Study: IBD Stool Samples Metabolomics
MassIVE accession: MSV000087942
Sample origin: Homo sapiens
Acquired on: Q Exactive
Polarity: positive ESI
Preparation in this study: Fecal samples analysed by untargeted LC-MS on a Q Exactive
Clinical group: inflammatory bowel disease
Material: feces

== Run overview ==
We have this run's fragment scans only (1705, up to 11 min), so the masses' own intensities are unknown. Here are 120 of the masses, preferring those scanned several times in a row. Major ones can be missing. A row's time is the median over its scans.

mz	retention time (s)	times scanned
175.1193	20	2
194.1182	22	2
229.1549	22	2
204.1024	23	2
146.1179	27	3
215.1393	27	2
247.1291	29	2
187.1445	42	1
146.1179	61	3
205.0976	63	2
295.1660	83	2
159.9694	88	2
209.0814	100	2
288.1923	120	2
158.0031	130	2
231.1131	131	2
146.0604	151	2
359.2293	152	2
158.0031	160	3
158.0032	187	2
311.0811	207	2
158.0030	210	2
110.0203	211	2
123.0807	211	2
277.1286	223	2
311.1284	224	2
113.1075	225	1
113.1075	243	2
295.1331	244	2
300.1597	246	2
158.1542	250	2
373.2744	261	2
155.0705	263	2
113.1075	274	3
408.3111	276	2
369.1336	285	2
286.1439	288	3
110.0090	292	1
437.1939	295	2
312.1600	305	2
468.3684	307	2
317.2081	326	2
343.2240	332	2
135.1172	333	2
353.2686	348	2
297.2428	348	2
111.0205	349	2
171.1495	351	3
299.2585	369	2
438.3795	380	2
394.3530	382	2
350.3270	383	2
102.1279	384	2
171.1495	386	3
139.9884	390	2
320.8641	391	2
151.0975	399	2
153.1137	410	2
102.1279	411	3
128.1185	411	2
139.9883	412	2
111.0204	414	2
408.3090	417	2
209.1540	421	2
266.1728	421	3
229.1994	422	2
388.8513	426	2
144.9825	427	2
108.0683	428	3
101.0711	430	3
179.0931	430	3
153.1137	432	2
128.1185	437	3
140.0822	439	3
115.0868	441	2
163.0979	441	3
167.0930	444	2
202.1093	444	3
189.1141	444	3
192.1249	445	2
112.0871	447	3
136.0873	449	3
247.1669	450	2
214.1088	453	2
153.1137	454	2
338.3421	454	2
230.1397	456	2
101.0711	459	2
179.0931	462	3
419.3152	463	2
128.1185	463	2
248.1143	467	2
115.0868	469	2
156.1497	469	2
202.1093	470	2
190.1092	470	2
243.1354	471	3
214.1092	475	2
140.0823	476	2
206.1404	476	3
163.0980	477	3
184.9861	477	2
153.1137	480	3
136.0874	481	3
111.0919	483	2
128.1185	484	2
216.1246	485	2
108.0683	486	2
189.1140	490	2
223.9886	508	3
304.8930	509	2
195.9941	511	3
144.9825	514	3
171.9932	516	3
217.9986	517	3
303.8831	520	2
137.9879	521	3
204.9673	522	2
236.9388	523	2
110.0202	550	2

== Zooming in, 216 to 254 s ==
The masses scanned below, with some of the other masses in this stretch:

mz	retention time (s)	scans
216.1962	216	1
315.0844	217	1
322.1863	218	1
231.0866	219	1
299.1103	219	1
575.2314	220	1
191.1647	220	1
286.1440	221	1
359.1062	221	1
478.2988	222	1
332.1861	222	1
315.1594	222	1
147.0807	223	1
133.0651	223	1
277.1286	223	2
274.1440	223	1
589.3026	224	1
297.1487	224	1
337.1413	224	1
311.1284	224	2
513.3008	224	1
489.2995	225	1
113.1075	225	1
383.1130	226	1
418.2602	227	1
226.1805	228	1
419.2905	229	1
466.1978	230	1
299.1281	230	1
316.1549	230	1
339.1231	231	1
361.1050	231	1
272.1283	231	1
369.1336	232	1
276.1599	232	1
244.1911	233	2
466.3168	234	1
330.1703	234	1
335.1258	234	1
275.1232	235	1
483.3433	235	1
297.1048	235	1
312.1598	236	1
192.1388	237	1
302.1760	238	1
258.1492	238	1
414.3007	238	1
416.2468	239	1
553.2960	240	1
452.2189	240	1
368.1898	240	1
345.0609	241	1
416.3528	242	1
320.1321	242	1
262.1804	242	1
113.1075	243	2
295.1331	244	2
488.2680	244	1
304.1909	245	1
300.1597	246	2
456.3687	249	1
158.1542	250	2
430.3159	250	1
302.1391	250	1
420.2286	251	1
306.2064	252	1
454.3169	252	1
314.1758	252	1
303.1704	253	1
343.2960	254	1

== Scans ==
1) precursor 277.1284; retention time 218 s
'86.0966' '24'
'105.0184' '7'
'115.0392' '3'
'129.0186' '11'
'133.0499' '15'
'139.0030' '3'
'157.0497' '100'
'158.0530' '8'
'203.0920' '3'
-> [M+H]+ of Triethyl citrate (C12H20O7); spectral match. CCOC(=O)CC(O)(CC(=O)OCC)C(=O)OCC. Class: Carboxylic acids and derivatives.
Peak formulas, by exact mass: 105.0184 C3H5O4+; 115.0392 C5H7O3+; 129.0186 C5H5O4+; 133.0499 C5H9O4+; 157.0497 C7H9O4+; 203.0920 C9H15O5+

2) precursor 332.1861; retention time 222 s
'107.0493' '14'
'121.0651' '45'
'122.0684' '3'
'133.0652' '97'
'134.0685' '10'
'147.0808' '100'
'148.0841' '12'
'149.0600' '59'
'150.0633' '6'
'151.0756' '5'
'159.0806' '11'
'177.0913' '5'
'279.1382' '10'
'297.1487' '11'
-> Likely formula C19H22O4 ([M+NH4]+, ion C19H26NO4+). Estimated probability 1.00. Likely class: Diarylheptanoids.
Peak formulas, by exact mass: 107.0493 C7H7O+; 121.0651 C8H9O+; 133.0652 C9H9O+; 147.0808 C10H11O+; 149.0600 C9H9O2+; 151.0756 C9H11O2+; 159.0806 C11H11O+; 177.0913 C11H13O2+; 279.1382 C19H19O2+; 297.1487 C19H21O3+

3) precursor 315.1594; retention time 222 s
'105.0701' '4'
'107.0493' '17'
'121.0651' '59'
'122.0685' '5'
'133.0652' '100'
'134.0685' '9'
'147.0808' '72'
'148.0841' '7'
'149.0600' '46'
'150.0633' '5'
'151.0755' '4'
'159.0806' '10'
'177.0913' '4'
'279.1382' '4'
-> Elutes with scan 2, and the two masses fit one molecule, C19H22O4, as [M+NH4]+ there and [M+H]+ here. So this ion is probably C19H23O4+.
Peak formulas, by exact mass: 107.0493 C7H7O+; 121.0651 C8H9O+; 133.0652 C9H9O+; 147.0808 C10H11O+; 149.0600 C9H9O2+; 159.0806 C11H11O+

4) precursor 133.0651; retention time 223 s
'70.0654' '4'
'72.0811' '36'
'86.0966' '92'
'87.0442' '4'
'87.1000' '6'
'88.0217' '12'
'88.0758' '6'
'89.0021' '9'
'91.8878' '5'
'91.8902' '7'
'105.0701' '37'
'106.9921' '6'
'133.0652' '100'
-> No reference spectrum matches. No formula scored well. Neutral losses: CO to 105.0701. Small ions: 105.0701 C8H9+, 86.0966 C5H12N+, 72.0811 C4H10N+.

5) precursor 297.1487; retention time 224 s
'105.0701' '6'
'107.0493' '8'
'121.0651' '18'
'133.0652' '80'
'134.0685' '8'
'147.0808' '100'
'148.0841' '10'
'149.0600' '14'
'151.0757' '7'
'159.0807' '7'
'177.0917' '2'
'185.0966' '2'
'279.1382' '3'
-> Comes out with scan 2, and together they fit one molecule, C19H22O4, as [M+NH4]+ there and [M+H-H2O]+ here. So this ion is probably C19H21O3+.
Peak formulas, by exact mass: 105.0701 C8H9+; 107.0493 C7H7O+; 121.0651 C8H9O+; 133.0652 C9H9O+; 147.0808 C10H11O+; 149.0600 C9H9O2+; 151.0757 C9H11O2+; 159.0807 C11H11O+

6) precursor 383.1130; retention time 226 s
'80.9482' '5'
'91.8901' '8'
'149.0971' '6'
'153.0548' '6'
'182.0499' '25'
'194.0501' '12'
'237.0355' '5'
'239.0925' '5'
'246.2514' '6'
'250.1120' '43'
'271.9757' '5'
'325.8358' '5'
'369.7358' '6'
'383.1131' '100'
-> Tentative composition C21H19O7+. A better scan would help confirm this.

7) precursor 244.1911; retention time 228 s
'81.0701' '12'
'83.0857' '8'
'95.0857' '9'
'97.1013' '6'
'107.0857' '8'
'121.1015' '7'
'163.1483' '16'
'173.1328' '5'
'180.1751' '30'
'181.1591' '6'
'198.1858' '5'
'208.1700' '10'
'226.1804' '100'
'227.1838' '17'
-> Likely formula C13H25NO3 ([M+H]+, ion C13H26NO3+). Estimated probability 0.98. Likely class: Fatty Acyls.
Peak formulas, by exact mass: 81.0701 C6H9+; 83.0857 C6H11+; 95.0857 C7H11+; 97.1013 C7H13+; 107.0857 C8H11+; 121.1015 C9H13+; 163.1483 C12H19+; 173.1328 C13H17+; 180.1751 C12H22N+; 181.1591 C12H21O+; 198.1858 C12H24NO+; 208.1700 C13H22NO+; 226.1804 C13H24NO2+
Ranked candidates for C13H25NO3 [M+H]+: 13-amino-13-oxotridecanoic acid, NC(=O)CCCCCCCCCCCC(=O)O (in silico) 0.21; something else 0.79

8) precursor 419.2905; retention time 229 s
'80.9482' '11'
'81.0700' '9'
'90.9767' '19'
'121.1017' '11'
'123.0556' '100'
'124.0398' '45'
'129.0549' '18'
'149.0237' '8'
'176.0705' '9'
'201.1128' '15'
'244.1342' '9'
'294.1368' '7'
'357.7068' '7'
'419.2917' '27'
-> Composition C24H39N2O4+; not identified further. Estimated probability 0.90.
Peak formulas, by exact mass: 81.0700 C6H9+; 121.1017 C9H13+; 123.0556 C6H7N2O+; 124.0398 C6H6NO2+; 129.0549 C6H9O3+; 149.0237 C8H5O3+; 176.0705 C10H10NO2+; 201.1128 C10H17O4+; 244.1342 C15H18NO2+; 419.2917 C24H39N2O4+ precursor

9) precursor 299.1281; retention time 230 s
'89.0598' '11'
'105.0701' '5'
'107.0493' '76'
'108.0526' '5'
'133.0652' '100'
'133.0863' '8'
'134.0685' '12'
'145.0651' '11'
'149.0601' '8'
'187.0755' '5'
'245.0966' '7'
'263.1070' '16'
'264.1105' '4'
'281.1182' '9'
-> Tentative: Enterolactone (C18H18O4, [M+H]+), O=C1OCC(Cc2cccc(O)c2)C1Cc1cccc(O)c1, or a close isomer. (Lignans, neolignans and related compounds > Furanoid lignans).
Peak formulas, by exact mass: 105.0701 C8H9+; 107.0493 C7H7O+; 133.0652 C9H9O+; 145.0651 C10H9O+; 149.0601 C9H9O2+; 187.0755 C12H11O2+; 245.0966 C18H13O+; 263.1070 C18H15O2+; 281.1182 C18H17O3+

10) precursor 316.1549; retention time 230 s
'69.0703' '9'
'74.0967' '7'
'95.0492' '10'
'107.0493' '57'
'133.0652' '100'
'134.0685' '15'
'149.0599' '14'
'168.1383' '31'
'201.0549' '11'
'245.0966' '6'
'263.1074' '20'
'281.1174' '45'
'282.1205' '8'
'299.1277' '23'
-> Appears at about the same time as scan 9, and the two masses fit one molecule, C18H18O4, as [M+H]+ there and [M+NH4]+ here. So this ion is probably C18H22NO4+.
Peak formulas, by exact mass: 69.0703 C5H9+; 95.0492 C6H7O+; 107.0493 C7H7O+; 133.0652 C9H9O+; 149.0599 C9H9O2+; 168.1383 C10H18NO+; 201.0549 C12H9O3+; 245.0966 C18H13O+; 263.1074 C18H15O2+; 281.1174 C18H17O3+; 299.1277 C18H19O4+

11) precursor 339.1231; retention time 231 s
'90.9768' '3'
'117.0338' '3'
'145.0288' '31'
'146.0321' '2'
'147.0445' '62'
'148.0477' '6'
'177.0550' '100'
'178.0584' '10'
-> C20H18O5, [M+H]+: Demethoxycurcumin or an isomer (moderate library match). COc1cc(C=CC(=O)CC(=O)C=Cc2ccc(O)cc2)ccc1O. Belongs to Phenylpropanoids and polyketides / Diarylheptanoids.
Peak formulas, by exact mass: 117.0338 C8H5O+; 145.0288 C9H5O2+; 147.0445 C9H7O2+; 177.0550 C10H9O3+

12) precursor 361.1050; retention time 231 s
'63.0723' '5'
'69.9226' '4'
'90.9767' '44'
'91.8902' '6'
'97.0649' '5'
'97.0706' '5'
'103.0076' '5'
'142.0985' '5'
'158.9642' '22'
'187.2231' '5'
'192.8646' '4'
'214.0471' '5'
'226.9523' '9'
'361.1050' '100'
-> Elutes with scan 11, and together they fit one molecule, C20H18O5, as [M+H]+ there and [M+Na]+ here. So this ion is probably C20H18NaO5+.

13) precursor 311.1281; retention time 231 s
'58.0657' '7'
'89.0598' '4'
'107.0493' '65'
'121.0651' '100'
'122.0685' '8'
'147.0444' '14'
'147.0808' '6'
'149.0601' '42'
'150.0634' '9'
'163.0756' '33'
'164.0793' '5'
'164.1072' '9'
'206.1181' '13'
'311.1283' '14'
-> Composition C19H19O4+; not identified further. Estimated probability 1.00. Likely class: Diarylheptanoids.
Peak formulas, by exact mass: 107.0493 C7H7O+; 121.0651 C8H9O+; 147.0444 C9H7O2+; 147.0808 C10H11O+; 149.0601 C9H9O2+; 163.0756 C10H11O2+; 311.1283 C19H19O4+ precursor

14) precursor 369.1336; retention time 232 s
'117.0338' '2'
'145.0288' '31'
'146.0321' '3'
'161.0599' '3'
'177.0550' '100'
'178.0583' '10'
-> [M+H]+, C21H20O6, COc1cc(C=CC(=O)CC(=O)C=Cc2ccc(O)c(OC)c2)ccc1O, curcumin [level 2]. (Phenylpropanoids and polyketides / Diarylheptanoids).
Peak formulas, by exact mass: 117.0338 C8H5O+; 145.0288 C9H5O2+; 161.0599 C10H9O2+; 177.0550 C10H9O3+ feruloyl acylium

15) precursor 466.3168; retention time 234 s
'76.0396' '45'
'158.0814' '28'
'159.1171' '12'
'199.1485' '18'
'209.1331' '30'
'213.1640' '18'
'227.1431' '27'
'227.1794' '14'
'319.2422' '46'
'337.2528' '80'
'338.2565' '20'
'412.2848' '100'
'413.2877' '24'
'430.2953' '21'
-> glycocholic acid, C26H43NO6, [M+H]+, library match (level 2). SMILES CC12C(O)CC3C(C(O)CC4CC(O)CCC43C)C1CCC2C(C)CCC(=O)NCC(=O)O. (Lipids and lipid-like molecules / Steroids and steroid derivatives).
Peak formulas, by exact mass: 76.0396 C2H6NO2+; 158.0814 C7H12NO3+ (*C(C)CCC(=O)NCC(=O)O); 159.1171 C12H15+; 199.1485 C15H19+; 209.1331 C16H17+; 213.1640 C16H21+; 227.1431 C16H19O+; 227.1794 C17H23+; 319.2422 C24H31+; 337.2528 C24H33O+; 412.2848 C26H38NO3+; 430.2953 C26H40NO4+

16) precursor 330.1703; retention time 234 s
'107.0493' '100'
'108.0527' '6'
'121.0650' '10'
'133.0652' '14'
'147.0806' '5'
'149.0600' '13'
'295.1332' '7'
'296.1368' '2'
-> Composition C19H24NO4+; not identified further. Estimated probability 1.00.
Peak formulas, by exact mass: 107.0493 C7H7O+; 121.0650 C8H9O+; 133.0652 C9H9O+; 147.0806 C10H11O+; 149.0600 C9H9O2+; 295.1332 C19H19O3+

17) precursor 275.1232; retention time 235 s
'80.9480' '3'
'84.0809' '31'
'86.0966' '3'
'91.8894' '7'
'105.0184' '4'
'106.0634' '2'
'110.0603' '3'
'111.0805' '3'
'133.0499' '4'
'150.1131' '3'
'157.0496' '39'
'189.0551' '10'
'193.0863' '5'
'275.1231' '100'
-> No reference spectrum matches. No formula scored well. Small ions: 157.0496 C7H9O4+, 150.1131 C6H16NO3+, 133.0499 C5H9O4+, 111.0805 C7H11O+, 110.0603 C6H8NO+, 105.0184 C3H5O4+, 86.0966 C5H12N+, 84.0809 C5H10N+.

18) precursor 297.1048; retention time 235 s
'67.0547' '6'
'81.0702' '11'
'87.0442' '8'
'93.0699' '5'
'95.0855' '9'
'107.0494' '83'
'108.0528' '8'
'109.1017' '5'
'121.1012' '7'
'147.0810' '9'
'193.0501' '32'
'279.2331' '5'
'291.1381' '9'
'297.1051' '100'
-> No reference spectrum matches. No formula scored well. Small ions: 107.0494 C7H7O+, 95.0855 C7H11+, 93.0699 C7H9+, 87.0442 C4H7O2+, 81.0702 C6H9+, 67.0547 C5H7+.

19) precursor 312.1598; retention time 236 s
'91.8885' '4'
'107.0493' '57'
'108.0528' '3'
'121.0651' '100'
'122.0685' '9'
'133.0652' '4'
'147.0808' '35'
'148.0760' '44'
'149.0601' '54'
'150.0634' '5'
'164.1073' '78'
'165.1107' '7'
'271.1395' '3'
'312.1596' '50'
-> Composition C19H22NO3+; not identified further. Estimated probability 0.99.
Peak formulas, by exact mass: 107.0493 C7H7O+; 121.0651 C8H9O+; 133.0652 C9H9O+; 147.0808 C10H11O+; 148.0760 C9H10NO+; 149.0601 C9H9O2+; 164.1073 C10H14NO+; 312.1596 C19H22NO3+ precursor

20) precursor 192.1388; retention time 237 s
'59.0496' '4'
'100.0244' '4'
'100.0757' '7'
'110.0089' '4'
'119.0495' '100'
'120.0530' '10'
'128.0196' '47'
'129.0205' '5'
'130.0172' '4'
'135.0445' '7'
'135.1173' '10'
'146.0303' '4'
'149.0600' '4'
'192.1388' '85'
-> Composition C12H18NO+; not identified further. Estimated probability 1.00. Likely class: Benzene and substituted derivatives.
Peak formulas, by exact mass: 100.0757 C5H10NO+; 119.0495 C8H7O+; 135.1173 C10H15+; 192.1388 C12H18NO+ precursor

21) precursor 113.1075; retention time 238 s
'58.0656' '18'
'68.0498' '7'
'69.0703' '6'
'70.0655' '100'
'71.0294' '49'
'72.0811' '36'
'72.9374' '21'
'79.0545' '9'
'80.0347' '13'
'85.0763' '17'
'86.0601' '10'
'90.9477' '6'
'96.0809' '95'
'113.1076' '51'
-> Composition C6H13N2+; not identified further. Estimated probability 1.00.
Peak formulas, by exact mass: 58.0656 C3H8N+; 68.0498 C4H6N+; 69.0703 C5H9+; 70.0655 C4H8N+; 72.0811 C4H10N+; 85.0763 C4H9N2+; 96.0809 C6H10N+; 113.1076 C6H13N2+ precursor

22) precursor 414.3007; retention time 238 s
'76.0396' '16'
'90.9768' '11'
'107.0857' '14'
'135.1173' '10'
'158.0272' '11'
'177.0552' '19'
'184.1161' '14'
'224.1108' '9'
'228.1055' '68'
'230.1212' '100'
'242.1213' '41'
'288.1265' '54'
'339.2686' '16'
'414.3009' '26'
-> Composition C26H40NO3+; not identified further. A better scan would help confirm this. Some main peaks are unassigned, so the spectrum may be mixed.

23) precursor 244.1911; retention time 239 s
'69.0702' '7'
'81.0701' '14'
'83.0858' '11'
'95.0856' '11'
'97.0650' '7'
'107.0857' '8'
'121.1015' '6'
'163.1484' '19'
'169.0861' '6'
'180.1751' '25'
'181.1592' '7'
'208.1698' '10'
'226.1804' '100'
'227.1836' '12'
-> Likely formula C13H25NO3 ([M+H]+, ion C13H26NO3+). Estimated probability 0.96. Likely class: Fatty Acyls.
Peak formulas, by exact mass: 69.0702 C5H9+; 81.0701 C6H9+; 83.0858 C6H11+; 95.0856 C7H11+; 97.0650 C6H9O+; 107.0857 C8H11+; 121.1015 C9H13+; 163.1484 C12H19+; 180.1751 C12H22N+; 181.1592 C12H21O+; 208.1698 C13H22NO+; 226.1804 C13H24NO2+
Ranked candidates for C13H25NO3 [M+H]+: 13-amino-13-oxotridecanoic acid, NC(=O)CCCCCCCCCCCC(=O)O (in silico) 0.21; something else 0.79

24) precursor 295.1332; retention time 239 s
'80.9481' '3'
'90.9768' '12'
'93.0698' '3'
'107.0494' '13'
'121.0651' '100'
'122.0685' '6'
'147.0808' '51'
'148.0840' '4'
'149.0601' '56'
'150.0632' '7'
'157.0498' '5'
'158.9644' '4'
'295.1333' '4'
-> Composition C19H19O3+; not identified further. Estimated probability 0.94.
Peak formulas, by exact mass: 107.0494 C7H7O+; 121.0651 C8H9O+; 147.0808 C10H11O+; 149.0601 C9H9O2+; 295.1333 C19H19O3+ precursor

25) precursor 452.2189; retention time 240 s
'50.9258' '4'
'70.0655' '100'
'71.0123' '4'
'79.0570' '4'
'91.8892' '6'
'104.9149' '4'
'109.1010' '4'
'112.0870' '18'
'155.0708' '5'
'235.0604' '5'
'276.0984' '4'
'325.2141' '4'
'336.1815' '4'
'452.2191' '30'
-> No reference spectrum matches. Ranked ion formulas (unconfirmed): C25H30N3O5+, score 0.24. Small ions: 112.0870 C5H10N3+, 70.0655 C4H8N+.

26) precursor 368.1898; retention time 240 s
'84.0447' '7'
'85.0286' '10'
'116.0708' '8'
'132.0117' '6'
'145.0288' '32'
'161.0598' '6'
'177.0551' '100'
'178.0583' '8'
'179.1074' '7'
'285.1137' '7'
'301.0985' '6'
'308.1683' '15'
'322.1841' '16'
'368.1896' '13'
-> Likely formula C19H29NO4S ([M+H]+, ion C19H30NO4S+). Estimated probability 0.83.
Peak formulas, by exact mass: 84.0447 C4H6NO+; 85.0286 C4H5O2+; 116.0708 C5H10NO2+; 132.0117 C4H6NO2S+; 145.0288 C9H5O2+; 161.0598 C10H9O2+; 177.0551 C10H9O3+; 179.1074 C11H15O2+; 308.1683 C17H26NO2S+; 322.1841 C18H28NO2S+; 368.1896 C19H30NO4S+ precursor

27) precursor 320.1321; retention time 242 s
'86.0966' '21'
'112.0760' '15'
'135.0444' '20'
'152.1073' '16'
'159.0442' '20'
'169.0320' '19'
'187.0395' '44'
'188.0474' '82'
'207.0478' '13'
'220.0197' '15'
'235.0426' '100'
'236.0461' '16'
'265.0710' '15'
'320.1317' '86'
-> Likely formula C17H21NO3S ([M+H]+, ion C17H22NO3S+). Estimated probability 0.94.
Peak formulas, by exact mass: 86.0966 C5H12N+; 112.0760 C6H10NO+; 135.0444 C8H7O2+; 152.1073 C9H14NO+; 159.0442 C10H7O2+; 169.0320 C8H9O2S+; 187.0395 C11H7O3+; 188.0474 C11H8O3+•; 207.0478 C11H11O2S+; 220.0197 C11H8O3S+•; 235.0426 C12H11O3S+; 320.1317 C17H22NO3S+ precursor

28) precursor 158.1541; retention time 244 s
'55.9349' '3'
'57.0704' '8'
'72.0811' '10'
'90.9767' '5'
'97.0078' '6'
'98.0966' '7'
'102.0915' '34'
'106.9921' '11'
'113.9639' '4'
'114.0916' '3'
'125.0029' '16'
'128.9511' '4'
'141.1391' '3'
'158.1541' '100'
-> Composition C9H20NO+; not identified further. Estimated probability 1.00.
Peak formulas, by exact mass: 57.0704 C4H9+; 72.0811 C4H10N+; 98.0966 C6H12N+; 102.0915 C5H12NO+; 114.0916 C6H12NO+; 158.1541 C9H20NO+ precursor

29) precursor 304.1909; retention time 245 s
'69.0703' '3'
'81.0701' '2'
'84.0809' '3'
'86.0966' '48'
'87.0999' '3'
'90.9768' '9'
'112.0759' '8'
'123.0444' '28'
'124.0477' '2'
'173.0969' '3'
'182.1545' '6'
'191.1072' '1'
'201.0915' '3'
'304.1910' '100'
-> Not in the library, but it fragments like piperettine (O=C(CCCCC=Cc1ccc2c(c1)OCO2)N1CCCCC1) offset by -12.0000 = -C. Formula C18H25NO3, [M+H]+. Treat the relationship as a lead only.
Peak formulas, by exact mass: 69.0703 C5H9+; 81.0701 C6H9+; 84.0809 C5H10N+; 86.0966 C5H12N+; 112.0759 C6H10NO+; 123.0444 C7H7O2+; 173.0969 C12H13O+; 182.1545 C11H20NO+; 191.1072 C12H15O2+; 201.0915 C13H13O2+; 304.1910 C18H26NO3+ precursor

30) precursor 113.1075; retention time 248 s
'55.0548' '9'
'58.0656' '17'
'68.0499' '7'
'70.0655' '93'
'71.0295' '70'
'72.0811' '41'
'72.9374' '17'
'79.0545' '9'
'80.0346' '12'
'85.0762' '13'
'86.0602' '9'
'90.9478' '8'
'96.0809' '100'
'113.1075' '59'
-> Composition C6H13N2+; not identified further. Estimated probability 1.00.
Peak formulas, by exact mass: 55.0548 C4H7+; 58.0656 C3H8N+; 68.0499 C4H6N+; 70.0655 C4H8N+; 72.0811 C4H10N+; 85.0762 C4H9N2+; 96.0809 C6H10N+; 113.1075 C6H13N2+ precursor

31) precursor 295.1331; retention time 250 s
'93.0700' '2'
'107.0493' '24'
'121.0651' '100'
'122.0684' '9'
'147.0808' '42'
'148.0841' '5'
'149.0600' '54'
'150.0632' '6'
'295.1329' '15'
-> Composition C19H19O3+; not identified further. Estimated probability 0.94.
Peak formulas, by exact mass: 107.0493 C7H7O+; 121.0651 C8H9O+; 147.0808 C10H11O+; 149.0600 C9H9O2+; 295.1329 C19H19O3+ precursor

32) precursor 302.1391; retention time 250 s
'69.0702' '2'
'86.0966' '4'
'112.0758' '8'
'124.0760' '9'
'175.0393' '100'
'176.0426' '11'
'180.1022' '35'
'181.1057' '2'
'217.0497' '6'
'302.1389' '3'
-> Likely formula C17H19NO4 ([M+H]+, ion C17H20NO4+). Estimated probability 0.92.
Peak formulas, by exact mass: 86.0966 C5H12N+; 112.0758 C6H10NO+; 124.0760 C7H10NO+; 175.0393 C10H7O3+; 180.1022 C10H14NO2+; 217.0497 C12H9O4+; 302.1389 C17H20NO4+ precursor
Ranked candidates for C17H19NO4 [M+H]+: CC(=O)C(=Cc1ccc2c(c1)OCO2)C(=O)N1CCCCC1 (in silico) 0.15; something else 0.85

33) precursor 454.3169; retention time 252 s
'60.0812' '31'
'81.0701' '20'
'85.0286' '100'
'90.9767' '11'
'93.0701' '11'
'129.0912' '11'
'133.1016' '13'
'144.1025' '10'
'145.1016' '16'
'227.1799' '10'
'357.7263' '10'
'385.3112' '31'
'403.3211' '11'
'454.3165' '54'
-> [M+H]+ of CAR 18:3;O2, C25H43NO6 (rule-based lipid annotation).
Peak formulas, by exact mass: 60.0812 C3H10N+; 81.0701 C6H9+; 85.0286 C4H5O2+; 93.0701 C7H9+; 129.0912 C7H13O2+; 133.1016 C10H13+; 144.1025 C7H14NO2+; 145.1016 C11H13+; 227.1799 C17H23+; 454.3165 C25H44NO6+ precursor

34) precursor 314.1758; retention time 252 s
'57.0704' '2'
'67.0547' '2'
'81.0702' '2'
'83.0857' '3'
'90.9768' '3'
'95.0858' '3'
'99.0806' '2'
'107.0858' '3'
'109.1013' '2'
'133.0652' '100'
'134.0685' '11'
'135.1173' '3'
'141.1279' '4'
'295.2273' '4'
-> Tentative composition C19H24NO3+. Estimated probability 0.57.
Peak formulas, by exact mass: 133.0652 C9H9O+

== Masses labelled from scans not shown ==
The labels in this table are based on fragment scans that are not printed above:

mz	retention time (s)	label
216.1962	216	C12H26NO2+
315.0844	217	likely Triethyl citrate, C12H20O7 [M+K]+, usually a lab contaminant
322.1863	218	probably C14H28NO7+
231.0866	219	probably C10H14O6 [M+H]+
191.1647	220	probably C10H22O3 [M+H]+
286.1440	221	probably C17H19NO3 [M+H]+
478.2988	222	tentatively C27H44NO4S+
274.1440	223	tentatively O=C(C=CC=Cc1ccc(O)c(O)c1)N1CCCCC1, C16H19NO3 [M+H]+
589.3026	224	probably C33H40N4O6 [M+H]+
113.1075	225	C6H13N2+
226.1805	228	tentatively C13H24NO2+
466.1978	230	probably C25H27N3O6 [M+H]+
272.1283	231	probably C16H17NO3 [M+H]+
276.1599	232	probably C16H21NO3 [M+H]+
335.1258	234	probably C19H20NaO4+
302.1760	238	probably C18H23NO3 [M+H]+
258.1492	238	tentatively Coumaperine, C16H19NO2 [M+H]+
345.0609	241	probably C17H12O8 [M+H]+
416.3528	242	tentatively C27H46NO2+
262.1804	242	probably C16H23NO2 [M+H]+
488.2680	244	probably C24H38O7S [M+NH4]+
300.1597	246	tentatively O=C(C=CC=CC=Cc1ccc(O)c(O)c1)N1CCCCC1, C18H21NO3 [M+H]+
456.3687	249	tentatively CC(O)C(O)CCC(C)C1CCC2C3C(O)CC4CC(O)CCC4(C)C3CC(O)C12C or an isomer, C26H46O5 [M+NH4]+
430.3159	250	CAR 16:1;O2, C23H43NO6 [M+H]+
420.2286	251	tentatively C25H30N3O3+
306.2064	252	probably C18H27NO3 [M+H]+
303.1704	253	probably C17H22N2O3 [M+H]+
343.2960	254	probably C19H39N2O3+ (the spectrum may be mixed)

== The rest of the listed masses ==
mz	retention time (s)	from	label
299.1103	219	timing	probably [M+Na]+ of the molecule that gives 277.1286 (putatively Triethyl citrate), usually a lab contaminant
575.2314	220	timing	probably [2M+Na]+ of the molecule that gives 277.1286 (putatively Triethyl citrate), usually a lab contaminant
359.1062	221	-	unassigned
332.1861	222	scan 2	probably C19H22O4 [M+NH4]+
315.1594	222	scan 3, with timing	probably [M+H]+ of the molecule that gives 332.1861 (C19H22O4)
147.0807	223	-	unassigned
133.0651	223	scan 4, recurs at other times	unassigned (perhaps background, or a peak's tail)
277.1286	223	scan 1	putatively Triethyl citrate, C12H20O7 [M+H]+, usually a lab contaminant
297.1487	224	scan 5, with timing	probably [M+H-H2O]+ of the molecule that gives 332.1861 (C19H22O4)
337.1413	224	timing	probably [M+Na]+ of the molecule that gives 332.1861 (C19H22O4)
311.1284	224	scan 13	C19H19O4+
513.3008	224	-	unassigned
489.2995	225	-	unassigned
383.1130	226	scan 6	tentatively C21H19O7+
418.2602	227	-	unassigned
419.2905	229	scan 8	C24H39N2O4+
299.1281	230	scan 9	tentatively Enterolactone or an isomer, C18H18O4 [M+H]+
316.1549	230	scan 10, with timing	probably [M+NH4]+ of the molecule that gives 299.1281 (tentatively Enterolactone or an isomer)
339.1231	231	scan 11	tentatively Demethoxycurcumin or an isomer, C20H18O5 [M+H]+
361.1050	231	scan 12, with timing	probably [M+Na]+ of the molecule that gives 339.1231 (tentatively Demethoxycurcumin or an isomer)
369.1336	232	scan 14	putatively curcumin, C21H20O6 [M+H]+
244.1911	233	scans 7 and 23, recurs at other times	probably C13H25NO3 [M+H]+ (perhaps background, or a peak's tail)
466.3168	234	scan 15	putatively glycocholic acid, C26H43NO6 [M+H]+
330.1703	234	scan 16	C19H24NO4+
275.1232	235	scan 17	unassigned
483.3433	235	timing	probably [M+NH4]+ of the molecule that gives 466.3168 (putatively glycocholic acid)
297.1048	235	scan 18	unassigned
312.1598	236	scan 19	C19H22NO3+
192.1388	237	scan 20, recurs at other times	C12H18NO+ (perhaps background, or a peak's tail)
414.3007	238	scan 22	probably C26H40NO3+ (the spectrum may be mixed)
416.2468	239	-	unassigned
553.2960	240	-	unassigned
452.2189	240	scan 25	unassigned
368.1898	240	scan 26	probably C19H29NO4S [M+H]+
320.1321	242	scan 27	probably C17H21NO3S [M+H]+
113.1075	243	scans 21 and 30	C6H13N2+
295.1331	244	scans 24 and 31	C19H19O3+
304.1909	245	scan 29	probably C18H25NO3 [M+H]+
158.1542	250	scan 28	C9H20NO+
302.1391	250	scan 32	probably C17H19NO4 [M+H]+
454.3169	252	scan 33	CAR 18:3;O2, C25H43NO6 [M+H]+
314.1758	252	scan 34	tentatively C19H24NO3+

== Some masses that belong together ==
- At 222 s, 4 masses probably come from one molecule, C19H22O4: 332.1861 [M+NH4]+, 315.1594 [M+H]+, 337.1413 [M+Na]+ and 297.1487 [M+H-H2O]+.
- At 223 s, 3 masses probably come from one molecule, putatively Triethyl citrate (C12H20O7), usually a lab contaminant: 277.1286 [M+H]+, 299.1103 [M+Na]+ and 575.2314 [2M+Na]+.
- At 230 s, 2 masses probably come from one molecule, tentatively Enterolactone or an isomer (C18H18O4): 299.1281 [M+H]+ and 316.1549 [M+NH4]+.
- At 231 s, 2 masses probably come from one molecule, tentatively Demethoxycurcumin or an isomer (C20H18O5): 339.1231 [M+H]+ and 361.1050 [M+Na]+.
- At 234 s, 2 masses probably come from one molecule, putatively glycocholic acid (C26H43NO6): 466.3168 [M+H]+ and 483.3433 [M+NH4]+.